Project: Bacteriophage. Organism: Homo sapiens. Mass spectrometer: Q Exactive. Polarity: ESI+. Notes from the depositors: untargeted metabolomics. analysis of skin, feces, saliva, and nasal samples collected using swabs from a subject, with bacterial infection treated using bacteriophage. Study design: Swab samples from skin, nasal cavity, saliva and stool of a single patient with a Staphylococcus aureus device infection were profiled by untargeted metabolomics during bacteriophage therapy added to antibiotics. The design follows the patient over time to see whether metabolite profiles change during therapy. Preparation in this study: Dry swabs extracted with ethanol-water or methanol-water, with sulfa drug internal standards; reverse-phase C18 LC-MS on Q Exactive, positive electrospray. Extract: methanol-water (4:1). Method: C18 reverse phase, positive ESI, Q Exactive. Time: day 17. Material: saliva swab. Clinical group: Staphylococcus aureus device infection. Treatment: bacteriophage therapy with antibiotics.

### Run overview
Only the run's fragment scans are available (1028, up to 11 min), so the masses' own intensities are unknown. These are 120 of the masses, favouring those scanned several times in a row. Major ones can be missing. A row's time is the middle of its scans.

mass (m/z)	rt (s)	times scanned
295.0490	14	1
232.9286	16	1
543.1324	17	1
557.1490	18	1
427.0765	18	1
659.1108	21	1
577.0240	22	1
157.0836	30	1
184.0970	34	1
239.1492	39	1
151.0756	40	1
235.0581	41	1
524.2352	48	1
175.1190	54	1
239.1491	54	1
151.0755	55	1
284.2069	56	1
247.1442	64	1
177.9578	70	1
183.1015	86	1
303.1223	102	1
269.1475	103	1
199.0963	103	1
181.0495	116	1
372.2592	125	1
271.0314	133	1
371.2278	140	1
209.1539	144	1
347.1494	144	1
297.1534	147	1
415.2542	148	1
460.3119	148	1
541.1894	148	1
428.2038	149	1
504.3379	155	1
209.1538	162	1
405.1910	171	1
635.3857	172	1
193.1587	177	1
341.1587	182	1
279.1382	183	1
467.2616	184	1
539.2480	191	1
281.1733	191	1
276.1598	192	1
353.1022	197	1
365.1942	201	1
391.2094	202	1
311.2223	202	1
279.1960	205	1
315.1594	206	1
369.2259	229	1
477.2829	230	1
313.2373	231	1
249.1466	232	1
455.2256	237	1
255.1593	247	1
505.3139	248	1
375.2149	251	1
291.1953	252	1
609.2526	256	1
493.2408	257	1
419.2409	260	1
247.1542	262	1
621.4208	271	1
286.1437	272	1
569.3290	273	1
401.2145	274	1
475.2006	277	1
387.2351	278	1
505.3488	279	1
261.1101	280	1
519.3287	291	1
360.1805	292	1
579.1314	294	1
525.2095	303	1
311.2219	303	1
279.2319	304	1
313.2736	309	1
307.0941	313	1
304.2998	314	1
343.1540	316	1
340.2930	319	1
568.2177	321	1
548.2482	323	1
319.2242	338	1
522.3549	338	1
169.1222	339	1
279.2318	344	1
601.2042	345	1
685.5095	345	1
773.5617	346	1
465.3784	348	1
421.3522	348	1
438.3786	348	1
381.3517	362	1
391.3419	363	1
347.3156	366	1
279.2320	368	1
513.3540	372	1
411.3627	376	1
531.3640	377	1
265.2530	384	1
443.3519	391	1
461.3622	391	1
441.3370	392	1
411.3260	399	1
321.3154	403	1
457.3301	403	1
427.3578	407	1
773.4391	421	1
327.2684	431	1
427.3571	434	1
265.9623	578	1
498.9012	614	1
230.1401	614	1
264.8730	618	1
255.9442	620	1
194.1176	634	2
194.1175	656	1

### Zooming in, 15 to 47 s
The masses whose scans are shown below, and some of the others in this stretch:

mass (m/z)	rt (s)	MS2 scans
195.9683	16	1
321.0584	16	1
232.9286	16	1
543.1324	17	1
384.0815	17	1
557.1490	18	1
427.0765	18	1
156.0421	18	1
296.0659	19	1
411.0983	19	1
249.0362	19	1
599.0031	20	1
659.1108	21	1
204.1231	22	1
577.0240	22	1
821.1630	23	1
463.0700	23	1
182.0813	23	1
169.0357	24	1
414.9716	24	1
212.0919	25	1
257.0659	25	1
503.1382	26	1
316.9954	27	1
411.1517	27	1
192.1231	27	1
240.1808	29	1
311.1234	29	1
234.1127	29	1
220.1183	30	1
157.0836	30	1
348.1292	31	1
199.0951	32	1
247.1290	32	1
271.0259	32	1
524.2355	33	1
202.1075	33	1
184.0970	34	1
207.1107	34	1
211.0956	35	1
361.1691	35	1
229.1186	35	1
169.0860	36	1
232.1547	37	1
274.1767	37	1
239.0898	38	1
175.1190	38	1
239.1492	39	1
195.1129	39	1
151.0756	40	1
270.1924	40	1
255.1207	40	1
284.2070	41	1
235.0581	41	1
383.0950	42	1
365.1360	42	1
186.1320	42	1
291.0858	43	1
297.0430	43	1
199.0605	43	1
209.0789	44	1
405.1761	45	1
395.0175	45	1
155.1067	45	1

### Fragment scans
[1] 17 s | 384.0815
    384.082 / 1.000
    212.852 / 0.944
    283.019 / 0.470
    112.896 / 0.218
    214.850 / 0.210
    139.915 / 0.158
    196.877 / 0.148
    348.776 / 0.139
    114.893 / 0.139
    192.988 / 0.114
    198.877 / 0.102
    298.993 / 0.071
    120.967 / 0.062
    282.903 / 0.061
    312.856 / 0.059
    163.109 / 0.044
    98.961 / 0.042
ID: Likely inorganic or metal-containing ion. Estimated probability 0.65.

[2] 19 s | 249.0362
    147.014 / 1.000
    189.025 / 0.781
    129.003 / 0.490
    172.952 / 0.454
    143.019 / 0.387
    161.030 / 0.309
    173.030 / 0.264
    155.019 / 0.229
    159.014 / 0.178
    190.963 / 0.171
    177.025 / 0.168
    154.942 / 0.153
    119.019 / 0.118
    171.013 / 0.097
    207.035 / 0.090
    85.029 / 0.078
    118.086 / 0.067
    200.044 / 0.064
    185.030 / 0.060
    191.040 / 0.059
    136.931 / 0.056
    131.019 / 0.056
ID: Fragments with one fitting formula: 85.029 C4H5O2+. Formula: undetermined. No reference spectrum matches.

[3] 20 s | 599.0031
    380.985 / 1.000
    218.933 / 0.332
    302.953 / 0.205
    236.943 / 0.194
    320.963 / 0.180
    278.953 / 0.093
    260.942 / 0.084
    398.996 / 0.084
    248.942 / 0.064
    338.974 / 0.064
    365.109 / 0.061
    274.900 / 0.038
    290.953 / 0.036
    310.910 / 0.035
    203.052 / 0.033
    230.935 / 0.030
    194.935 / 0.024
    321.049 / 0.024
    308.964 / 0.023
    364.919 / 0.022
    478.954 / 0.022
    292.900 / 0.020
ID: Likely inorganic or metal-containing ion. Estimated probability 0.80.

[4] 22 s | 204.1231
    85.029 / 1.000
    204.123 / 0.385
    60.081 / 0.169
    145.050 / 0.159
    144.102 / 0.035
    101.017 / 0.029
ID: Ion formula C9H18NO4+; adduct and structure open. Estimated probability 1.00. Likely class: Carboxylic acids and derivatives.
Peak formulas, by exact mass:
  204.123 C9H18NO4+ (precursor)
  145.050 C6H9O4+ loss of C3H9N
  85.029 C4H5O2+
  60.081 C3H10N+

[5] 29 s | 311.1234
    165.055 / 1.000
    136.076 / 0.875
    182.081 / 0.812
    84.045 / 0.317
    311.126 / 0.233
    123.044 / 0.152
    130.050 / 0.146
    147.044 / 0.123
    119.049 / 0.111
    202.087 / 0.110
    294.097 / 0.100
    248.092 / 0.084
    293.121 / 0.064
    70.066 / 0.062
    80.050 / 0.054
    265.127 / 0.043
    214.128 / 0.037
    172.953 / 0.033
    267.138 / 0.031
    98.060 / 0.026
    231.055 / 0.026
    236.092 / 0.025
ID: [M+H]+, C14H18N2O6, NC(CCC(O)=NC(Cc1ccc(O)cc1)C(=O)O)C(=O)O, Glutamyltyrosine [level 2]. Belongs to Carboxylic acids and derivatives.
Peak formulas, by exact mass:
  311.126 C14H19N2O6+ (precursor)
  294.097 C14H16NO6+ loss of NH3
  248.092 C13H14NO4+ loss of CH5NO2
  202.087 C12H12NO2+
  182.081 C9H12NO3+
  165.055 C9H9O3+
  147.044 C9H7O2+
  136.076 C8H10NO+ tyrosine immonium
  130.050 C5H8NO3+
  123.044 C7H7O2+
  119.049 C8H7O+
  84.045 C4H6NO+

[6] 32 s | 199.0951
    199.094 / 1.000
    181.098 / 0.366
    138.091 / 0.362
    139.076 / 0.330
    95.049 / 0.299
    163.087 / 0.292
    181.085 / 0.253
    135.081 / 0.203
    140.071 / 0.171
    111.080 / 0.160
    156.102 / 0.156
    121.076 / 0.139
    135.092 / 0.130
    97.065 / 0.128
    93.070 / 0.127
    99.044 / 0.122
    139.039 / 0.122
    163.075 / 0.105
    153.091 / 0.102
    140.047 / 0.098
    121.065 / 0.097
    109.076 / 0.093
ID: Precursor loses H2O to 181.085, 2 H2O to 163.075. Fragments with one fitting formula: 140.071 C7H10NO2+, 139.076 C8H11O2+, 139.039 C7H7O3+, 138.091 C8H12NO+, 135.092 C8H11N2+, 135.081 C9H11O+, 121.076 C7H9N2+, 121.065 C8H9O+, 111.080 C7H11O+, 109.076 C6H9N2+, 99.044 C5H7O2+, 97.065 C6H9O+, 95.049 C6H7O+, 93.070 C7H9+. Formula: undetermined. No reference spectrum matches.

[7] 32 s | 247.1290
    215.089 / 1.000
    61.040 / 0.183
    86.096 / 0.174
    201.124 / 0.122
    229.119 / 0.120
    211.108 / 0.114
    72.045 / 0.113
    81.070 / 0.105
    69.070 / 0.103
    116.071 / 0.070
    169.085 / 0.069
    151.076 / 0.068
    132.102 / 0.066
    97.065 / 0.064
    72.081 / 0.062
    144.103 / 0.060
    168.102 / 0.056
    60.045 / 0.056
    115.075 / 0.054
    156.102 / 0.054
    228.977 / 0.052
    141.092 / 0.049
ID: Ion formula probably C10H19N2O5+. Estimated probability 0.59.
Peak formulas, by exact mass:
  229.119 C10H17N2O4+ loss of H2O
  211.108 C10H15N2O3+ loss of 2 H2O
  201.124 C9H17N2O3+ loss of CH2O2
  169.085 C9H13O3+ loss of CH6N2O2
  168.102 C9H14NO2+ loss of CH5NO3
  156.102 C8H14NO2+ loss of C2H5NO3
  151.076 C9H11O2+
  141.092 C8H13O2+
  132.102 C6H14NO2+
  116.071 C5H10NO2+
  115.075 C6H11O2+
  97.065 C6H9O+
  86.096 C5H12N+
  81.070 C6H9+
  72.081 C4H10N+
  72.045 C3H6NO+
  69.070 C5H9+
  60.045 C2H6NO+

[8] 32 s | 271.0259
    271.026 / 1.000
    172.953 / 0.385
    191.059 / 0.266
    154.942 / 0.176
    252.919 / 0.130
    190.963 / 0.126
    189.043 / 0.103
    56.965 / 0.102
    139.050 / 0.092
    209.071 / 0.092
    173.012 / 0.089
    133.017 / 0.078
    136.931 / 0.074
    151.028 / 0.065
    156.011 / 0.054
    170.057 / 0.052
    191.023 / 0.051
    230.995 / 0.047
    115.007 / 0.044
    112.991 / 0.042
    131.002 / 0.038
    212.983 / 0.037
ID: Precursor loses HPO3 to 191.059. Formula: undetermined. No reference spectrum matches.

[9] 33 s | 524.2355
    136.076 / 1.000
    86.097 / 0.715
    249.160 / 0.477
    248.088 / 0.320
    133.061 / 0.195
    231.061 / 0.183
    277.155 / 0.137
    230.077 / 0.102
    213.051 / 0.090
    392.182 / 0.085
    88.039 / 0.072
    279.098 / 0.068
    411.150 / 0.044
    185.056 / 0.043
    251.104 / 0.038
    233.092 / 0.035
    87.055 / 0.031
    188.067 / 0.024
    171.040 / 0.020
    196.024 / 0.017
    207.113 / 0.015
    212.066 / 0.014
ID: C23H34N5O9+; most likely C23H33N5O9 as [M+H]+. No structure assigned. Estimated probability 0.99. Likely class: Polypeptides.
Peak formulas, by exact mass:
  392.182 C19H26N3O6+
  279.098 C13H15N2O5+
  277.155 C15H21N2O3+
  249.160 C14H21N2O2+
  248.088 C8H14N3O6+
  231.061 C8H11N2O6+
  230.077 C8H12N3O5+
  213.051 C8H9N2O5+
  185.056 C7H9N2O4+
  136.076 C8H10NO+
  133.061 C4H9N2O3+
  88.039 C3H6NO2+
  86.097 C5H12N+

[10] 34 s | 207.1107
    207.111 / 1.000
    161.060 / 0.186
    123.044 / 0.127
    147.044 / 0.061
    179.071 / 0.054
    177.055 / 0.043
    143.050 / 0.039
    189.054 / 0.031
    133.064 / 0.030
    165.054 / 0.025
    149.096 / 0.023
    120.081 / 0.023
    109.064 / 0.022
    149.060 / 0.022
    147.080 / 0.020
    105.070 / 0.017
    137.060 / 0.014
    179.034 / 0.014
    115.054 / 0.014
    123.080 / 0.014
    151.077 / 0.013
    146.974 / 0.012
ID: Ion formula C9H16N2NaO2+; adduct and structure open. This ion alone may not settle the call.

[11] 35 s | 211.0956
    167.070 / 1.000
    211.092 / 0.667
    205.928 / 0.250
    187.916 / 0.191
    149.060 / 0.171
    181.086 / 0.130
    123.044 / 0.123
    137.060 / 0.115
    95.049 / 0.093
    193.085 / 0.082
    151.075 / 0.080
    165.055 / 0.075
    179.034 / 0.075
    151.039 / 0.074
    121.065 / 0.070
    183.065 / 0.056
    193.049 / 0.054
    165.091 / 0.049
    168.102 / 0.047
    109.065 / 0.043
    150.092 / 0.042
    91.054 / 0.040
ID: Precursor loses CH2O to 181.086. Fragments with one fitting formula: 167.070 C9H11O3+, 123.044 C7H7O2+, 121.065 C8H9O+, 95.049 C6H7O+. Formula: undetermined. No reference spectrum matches.

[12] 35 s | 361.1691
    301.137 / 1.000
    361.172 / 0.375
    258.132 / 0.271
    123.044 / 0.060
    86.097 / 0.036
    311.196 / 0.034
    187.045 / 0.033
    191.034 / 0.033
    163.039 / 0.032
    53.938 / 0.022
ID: Ranked ion formulas (unconfirmed): C18H25N4O2S+ 0.52. Top candidate: [M+H]+ of C18H24N4O2S. If C18H25N4O2S+: peaks explained: 301.137 C17H21N2OS+, 258.132 C16H20NS+, 123.044 C7H7O2+. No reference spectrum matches.

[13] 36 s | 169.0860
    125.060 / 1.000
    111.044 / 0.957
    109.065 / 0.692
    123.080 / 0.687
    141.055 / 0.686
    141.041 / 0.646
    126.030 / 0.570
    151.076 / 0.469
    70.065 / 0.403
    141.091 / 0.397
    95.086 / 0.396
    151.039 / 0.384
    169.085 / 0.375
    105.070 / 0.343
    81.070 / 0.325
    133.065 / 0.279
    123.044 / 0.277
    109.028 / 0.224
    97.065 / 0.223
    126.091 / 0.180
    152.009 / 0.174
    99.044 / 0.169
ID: Precursor loses H2O to 151.076, C2H4 to 141.055, CH2O2 to 123.080, C2H4O2 to 109.065. Fragments with one fitting formula: 151.076 C9H11O2+, 141.091 C8H13O2+, 141.055 C7H9O3+, 125.060 C7H9O2+, 123.080 C8H11O+, 123.044 C7H7O2+, 111.044 C6H7O2+, 109.065 C7H9O+, 109.028 C6H5O2+, 105.070 C8H9+, 99.044 C5H7O2+, 97.065 C6H9O+, 95.086 C7H11+, 81.070 C6H9+. Formula: undetermined. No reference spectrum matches.

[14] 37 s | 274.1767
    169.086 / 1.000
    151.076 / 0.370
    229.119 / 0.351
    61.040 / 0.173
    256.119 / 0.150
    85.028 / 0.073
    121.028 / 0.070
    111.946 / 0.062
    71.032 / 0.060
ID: Precursor loses C2H7N to 229.119. Fragments with one fitting formula: 151.076 C9H11O2+, 85.028 C4H5O2+. Ranked ion formulas (unconfirmed): C12H24N3O4+ 0.17. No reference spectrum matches.

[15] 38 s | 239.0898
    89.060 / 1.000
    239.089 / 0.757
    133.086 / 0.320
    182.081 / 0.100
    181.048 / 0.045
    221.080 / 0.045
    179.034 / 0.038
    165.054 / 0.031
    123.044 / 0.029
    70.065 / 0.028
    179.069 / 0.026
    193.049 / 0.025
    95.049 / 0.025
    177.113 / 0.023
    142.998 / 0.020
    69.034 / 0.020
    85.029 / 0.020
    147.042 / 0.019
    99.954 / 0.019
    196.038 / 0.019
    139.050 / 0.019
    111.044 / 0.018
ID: Fragments with one fitting formula: 133.086 C6H13O3+, 89.060 C4H9O2+. Formula: undetermined. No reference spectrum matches.

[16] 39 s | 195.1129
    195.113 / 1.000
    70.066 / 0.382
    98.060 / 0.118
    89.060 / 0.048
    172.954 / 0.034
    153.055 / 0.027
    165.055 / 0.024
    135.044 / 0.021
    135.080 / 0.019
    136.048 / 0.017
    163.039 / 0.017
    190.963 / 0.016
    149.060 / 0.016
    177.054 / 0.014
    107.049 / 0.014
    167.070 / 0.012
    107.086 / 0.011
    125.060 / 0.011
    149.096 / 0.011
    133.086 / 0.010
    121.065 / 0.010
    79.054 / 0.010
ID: C10H15N2O2+; most likely C10H14N2O2 as [M+H]+. No structure assigned. Estimated probability 0.81.
Chance of each structure for C10H14N2O2 [M+H]+:
  O=C1C2CCCN2C(=O)C2CCCN12, p=41%
  C=CCC1NC(=O)C2CCCN2C1=O, p=6%
  not listed, p=53%
Peak formulas, by exact mass:
  195.113 C10H15N2O2+ (precursor)
  149.060 C9H9O2+ loss of CH6N2
  135.080 C9H11O+ loss of CH4N2O
  135.044 C8H7O2+ loss of C2H8N2
  98.060 C5H8NO+ loss of C5H7NO
  70.066 C4H8N+

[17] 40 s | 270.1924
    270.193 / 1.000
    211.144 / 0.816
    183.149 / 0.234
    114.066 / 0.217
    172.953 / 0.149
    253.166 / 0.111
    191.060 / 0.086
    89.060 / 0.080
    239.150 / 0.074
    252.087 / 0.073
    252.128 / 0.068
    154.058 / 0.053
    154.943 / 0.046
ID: C12H24N5O2+; most likely C12H23N5O2 as [M+H]+. No structure assigned. Estimated probability 0.71.
Chance of each structure for C12H23N5O2 [M+H]+:
  cyclo(L-Leu-Arg), CC(C)CC1NC(=O)C(CCCNC(=N)N)NC1=O, p=39%
  CCC(C)C1NC(=O)C(CCCNC(=N)N)NC1=O (in silico), p=3%
  not listed, p=58%
Peak formulas, by exact mass:
  270.193 C12H24N5O2+ (precursor)
  253.166 C12H21N4O2+ loss of NH3
  239.150 C11H19N4O2+ loss of CH5N
  211.144 C11H19N2O2+ loss of CH5N3
  183.149 C10H19N2O+ loss of C2H5N3O
  114.066 C4H8N3O+

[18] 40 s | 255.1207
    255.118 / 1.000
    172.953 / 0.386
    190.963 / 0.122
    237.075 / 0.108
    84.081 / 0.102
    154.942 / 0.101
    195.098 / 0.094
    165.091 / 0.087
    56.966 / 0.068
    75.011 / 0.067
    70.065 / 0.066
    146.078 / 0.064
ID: Fragments with one fitting formula: 84.081 C5H10N+, 70.065 C4H8N+. Formula: undetermined. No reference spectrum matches.

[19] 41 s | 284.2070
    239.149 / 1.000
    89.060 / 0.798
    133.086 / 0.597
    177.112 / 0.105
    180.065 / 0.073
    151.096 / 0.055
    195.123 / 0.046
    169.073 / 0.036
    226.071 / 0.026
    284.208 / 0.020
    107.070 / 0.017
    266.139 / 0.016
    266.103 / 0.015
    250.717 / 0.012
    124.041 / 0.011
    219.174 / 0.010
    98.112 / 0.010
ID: Tentatively 3,6,9,12,15-Pentaoxaheptadecan-1-ol, CCOCCOCCOCCOCCOCCO (C12H26O6, [M+NH4]+). Estimated probability 0.54. Likely class: Organooxygen compounds.
Chance of each structure for C12H26O6 [M+NH4]+:
  3,6,9,12,15-Pentaoxaheptadecan-1-ol, CCOCCOCCOCCOCCOCCO, p=54%
  not listed, p=46%
Peak formulas, by exact mass:
  284.208 C12H30NO6+ (precursor)
  239.149 C10H23O6+ loss of C2H7N
  195.123 C8H19O5+ loss of C4H11NO
  151.096 C6H15O4+
  133.086 C6H13O3+
  89.060 C4H9O2+

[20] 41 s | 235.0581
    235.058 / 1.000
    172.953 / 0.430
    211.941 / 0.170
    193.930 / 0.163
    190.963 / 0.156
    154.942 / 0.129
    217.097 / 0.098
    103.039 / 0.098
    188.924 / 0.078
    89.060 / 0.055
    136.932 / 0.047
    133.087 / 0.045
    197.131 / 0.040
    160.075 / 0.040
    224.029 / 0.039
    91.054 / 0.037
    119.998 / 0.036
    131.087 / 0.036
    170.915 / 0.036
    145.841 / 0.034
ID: Fragments with one fitting formula: 103.039 C4H7O3+, 91.054 C7H7+, 89.060 C4H9O2+. Formula: undetermined. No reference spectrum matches.

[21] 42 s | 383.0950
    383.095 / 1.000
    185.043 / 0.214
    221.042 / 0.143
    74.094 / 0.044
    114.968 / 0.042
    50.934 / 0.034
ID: C15H20NaO10+; most likely C15H20O10 as [M+Na]+. No structure assigned. Estimated probability 0.73.
Chance of each structure for C15H20O10 [M+Na]+:
  COc1cc(C(=O)OC2OC(CO)C(O)C(O)C2O)cc(O)c1OC, p=7%
  COc1cc(C(=O)O)c(OC)cc1OC1OC(CO)C(O)C(O)C1O (in silico), p=6%
  Benzoic acid + 1O, 2MeO, O-Hex, COc1cc(C(=O)OC2OC(CO)C(O)C(O)C2O)cc(OC)c1O, p=6%
  Glucosyringic acid, COc1cc(C(=O)O)cc(OC)c1OC1OC(CO)C(O)C(O)C1O, p=6%
  not listed, p=75%
Peak formulas, by exact mass:
  383.095 C15H20NaO10+ (precursor)
  221.042 C9H10NaO5+
  185.043 C6H10NaO5+

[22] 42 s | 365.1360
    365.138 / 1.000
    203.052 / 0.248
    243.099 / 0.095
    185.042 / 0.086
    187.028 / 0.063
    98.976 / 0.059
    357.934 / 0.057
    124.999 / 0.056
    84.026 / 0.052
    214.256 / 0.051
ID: Ion formula probably C20H22NaO5+. This ion alone may not settle the call.

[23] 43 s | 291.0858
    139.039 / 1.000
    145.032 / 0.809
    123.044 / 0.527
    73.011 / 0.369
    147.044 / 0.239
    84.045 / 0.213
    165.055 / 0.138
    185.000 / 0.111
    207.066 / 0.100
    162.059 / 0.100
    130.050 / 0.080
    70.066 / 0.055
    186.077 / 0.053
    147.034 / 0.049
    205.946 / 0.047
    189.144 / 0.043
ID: Tentatively epicatechin, Oc1cc(O)c2c(c1)OC(c1ccc(O)c(O)c1)C(O)C2 or a related isomer (C15H14O6, [M+H]+). Estimated probability 0.67. Likely class: Flavonoids.
Chance of each structure for C15H14O6 [M+H]+:
  epicatechin, Oc1cc(O)c2c(c1)OC(c1ccc(O)c(O)c1)C(O)C2, p=47%
  Oc1cc(O)c(CC2OC2c2ccc(O)c(O)c2)c(O)c1, p=12%
  2-(2,3-dihydroxyphenyl)-3,4-dihydro-2H-chromene-3,5,7-triol, Oc1cc(O)c2c(c1)OC(c1cccc(O)c1O)C(O)C2, p=4%
  not listed, p=37%
Peak formulas, by exact mass:
  207.066 C11H11O4+ loss of C4H4O2
  165.055 C9H9O3+
  147.044 C9H7O2+
  139.039 C7H7O3+
  123.044 C7H7O2+

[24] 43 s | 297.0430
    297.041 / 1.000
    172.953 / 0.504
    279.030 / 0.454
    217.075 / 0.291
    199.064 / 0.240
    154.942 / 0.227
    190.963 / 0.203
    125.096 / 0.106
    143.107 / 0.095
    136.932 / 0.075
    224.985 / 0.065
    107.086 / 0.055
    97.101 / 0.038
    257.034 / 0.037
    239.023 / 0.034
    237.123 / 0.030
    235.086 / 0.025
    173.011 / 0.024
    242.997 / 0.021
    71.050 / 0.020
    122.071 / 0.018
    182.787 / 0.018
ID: Fragments with one fitting formula: 107.086 C8H11+. Formula: undetermined. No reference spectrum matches.

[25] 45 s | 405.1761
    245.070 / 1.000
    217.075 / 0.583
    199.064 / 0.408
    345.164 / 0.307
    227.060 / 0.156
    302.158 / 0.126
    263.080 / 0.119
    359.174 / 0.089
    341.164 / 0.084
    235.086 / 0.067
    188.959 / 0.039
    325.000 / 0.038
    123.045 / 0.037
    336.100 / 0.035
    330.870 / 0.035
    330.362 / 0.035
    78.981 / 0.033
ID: Ranked ion formulas (unconfirmed): C15H31N2NaO7P+ 0.11. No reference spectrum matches.

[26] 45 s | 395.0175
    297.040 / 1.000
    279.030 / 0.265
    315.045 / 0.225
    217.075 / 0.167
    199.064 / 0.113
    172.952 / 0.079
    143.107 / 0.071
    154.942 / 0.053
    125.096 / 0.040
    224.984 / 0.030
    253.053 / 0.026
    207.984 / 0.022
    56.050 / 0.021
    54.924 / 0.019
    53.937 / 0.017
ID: Precursor loses H3PO4 to 297.040. Fragments with one fitting formula: 143.107 C8H15O2+. Formula: undetermined. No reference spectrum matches.

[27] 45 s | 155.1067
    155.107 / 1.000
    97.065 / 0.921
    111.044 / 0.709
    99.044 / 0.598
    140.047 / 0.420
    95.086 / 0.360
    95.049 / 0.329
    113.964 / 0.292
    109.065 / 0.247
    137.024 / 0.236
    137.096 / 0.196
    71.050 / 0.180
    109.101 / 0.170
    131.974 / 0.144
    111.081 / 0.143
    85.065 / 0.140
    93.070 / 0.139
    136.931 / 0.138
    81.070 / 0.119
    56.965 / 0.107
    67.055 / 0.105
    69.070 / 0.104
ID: C9H15O2+; most likely C9H14O2 as [M+H]+. No structure assigned. Estimated probability 0.83.
Peak formulas, by exact mass:
  155.107 C9H15O2+ (precursor)
  137.096 C9H13O+ loss of H2O
  111.081 C7H11O+ loss of C2H4O
  111.044 C6H7O2+ loss of C3H8
  109.101 C8H13+ loss of CH2O2
  109.065 C7H9O+ loss of C2H6O
  99.044 C5H7O2+ loss of C4H8
  97.065 C6H9O+ loss of C3H6O
  95.086 C7H11+ loss of C2H4O2
  95.049 C6H7O+ loss of C3H8O
  93.070 C7H9+ loss of C2H6O2
  85.065 C5H9O+ loss of C4H6O
  81.070 C6H9+ loss of C3H6O2
  71.050 C4H7O+ loss of C5H8O
  69.070 C5H9+ loss of C4H6O2
  67.055 C5H7+ loss of C4H8O2

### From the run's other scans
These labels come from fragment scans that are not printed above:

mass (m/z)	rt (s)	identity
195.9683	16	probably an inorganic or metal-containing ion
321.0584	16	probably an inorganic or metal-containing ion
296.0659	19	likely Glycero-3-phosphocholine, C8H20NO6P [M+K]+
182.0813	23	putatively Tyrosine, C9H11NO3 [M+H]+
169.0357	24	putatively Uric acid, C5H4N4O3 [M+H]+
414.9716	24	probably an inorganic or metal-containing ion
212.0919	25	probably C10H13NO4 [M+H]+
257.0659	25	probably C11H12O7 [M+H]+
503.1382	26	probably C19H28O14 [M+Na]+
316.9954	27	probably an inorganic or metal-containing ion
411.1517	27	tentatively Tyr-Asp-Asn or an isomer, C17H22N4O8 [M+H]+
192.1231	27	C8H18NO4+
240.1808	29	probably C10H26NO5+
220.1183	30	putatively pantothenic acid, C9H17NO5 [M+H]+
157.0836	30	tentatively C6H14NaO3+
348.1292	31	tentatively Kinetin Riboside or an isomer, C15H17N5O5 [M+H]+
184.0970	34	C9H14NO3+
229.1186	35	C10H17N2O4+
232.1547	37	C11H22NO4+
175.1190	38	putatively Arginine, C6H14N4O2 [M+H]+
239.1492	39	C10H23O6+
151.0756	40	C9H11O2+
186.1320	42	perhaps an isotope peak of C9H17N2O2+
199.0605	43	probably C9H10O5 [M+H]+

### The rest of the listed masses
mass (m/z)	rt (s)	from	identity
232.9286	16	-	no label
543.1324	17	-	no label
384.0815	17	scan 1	probably an inorganic or metal-containing ion
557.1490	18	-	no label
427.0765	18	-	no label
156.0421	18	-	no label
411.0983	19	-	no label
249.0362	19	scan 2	no label
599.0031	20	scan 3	probably an inorganic or metal-containing ion
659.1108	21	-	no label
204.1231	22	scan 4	C9H18NO4+
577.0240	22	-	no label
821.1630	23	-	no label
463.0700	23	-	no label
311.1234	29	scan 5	putatively Glutamyltyrosine, C14H18N2O6 [M+H]+
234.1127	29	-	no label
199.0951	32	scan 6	no label
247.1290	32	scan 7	tentatively C10H19N2O5+
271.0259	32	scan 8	no label
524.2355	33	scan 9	probably C23H33N5O9 [M+H]+
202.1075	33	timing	probably [M+H-H2O]+ of the molecule that gives 220.1183 (putatively pantothenic acid)
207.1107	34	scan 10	probably C9H16N2NaO2+
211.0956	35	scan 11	no label
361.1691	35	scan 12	no label
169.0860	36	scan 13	no label
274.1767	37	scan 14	no label
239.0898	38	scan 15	no label
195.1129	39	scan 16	probably C10H14N2O2 [M+H]+
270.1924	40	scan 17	probably C12H23N5O2 [M+H]+
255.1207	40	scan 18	no label
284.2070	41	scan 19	tentatively 3,6,9,12,15-Pentaoxaheptadecan-1-ol, C12H26O6 [M+NH4]+, usually a lab contaminant
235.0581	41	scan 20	no label
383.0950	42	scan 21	probably C15H20O10 [M+Na]+
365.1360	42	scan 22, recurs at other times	tentatively C20H22NaO5+ (perhaps background, or a peak's tail)
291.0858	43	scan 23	tentatively epicatechin or an isomer, C15H14O6 [M+H]+
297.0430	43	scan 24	no label
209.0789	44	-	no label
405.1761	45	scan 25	no label
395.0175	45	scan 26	no label
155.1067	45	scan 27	probably C9H14O2 [M+H]+

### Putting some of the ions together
- At 30 s, 2 masses probably come from one molecule, putatively pantothenic acid (C9H17NO5): 220.1183 [M+H]+ and 202.1075 [M+H-H2O]+.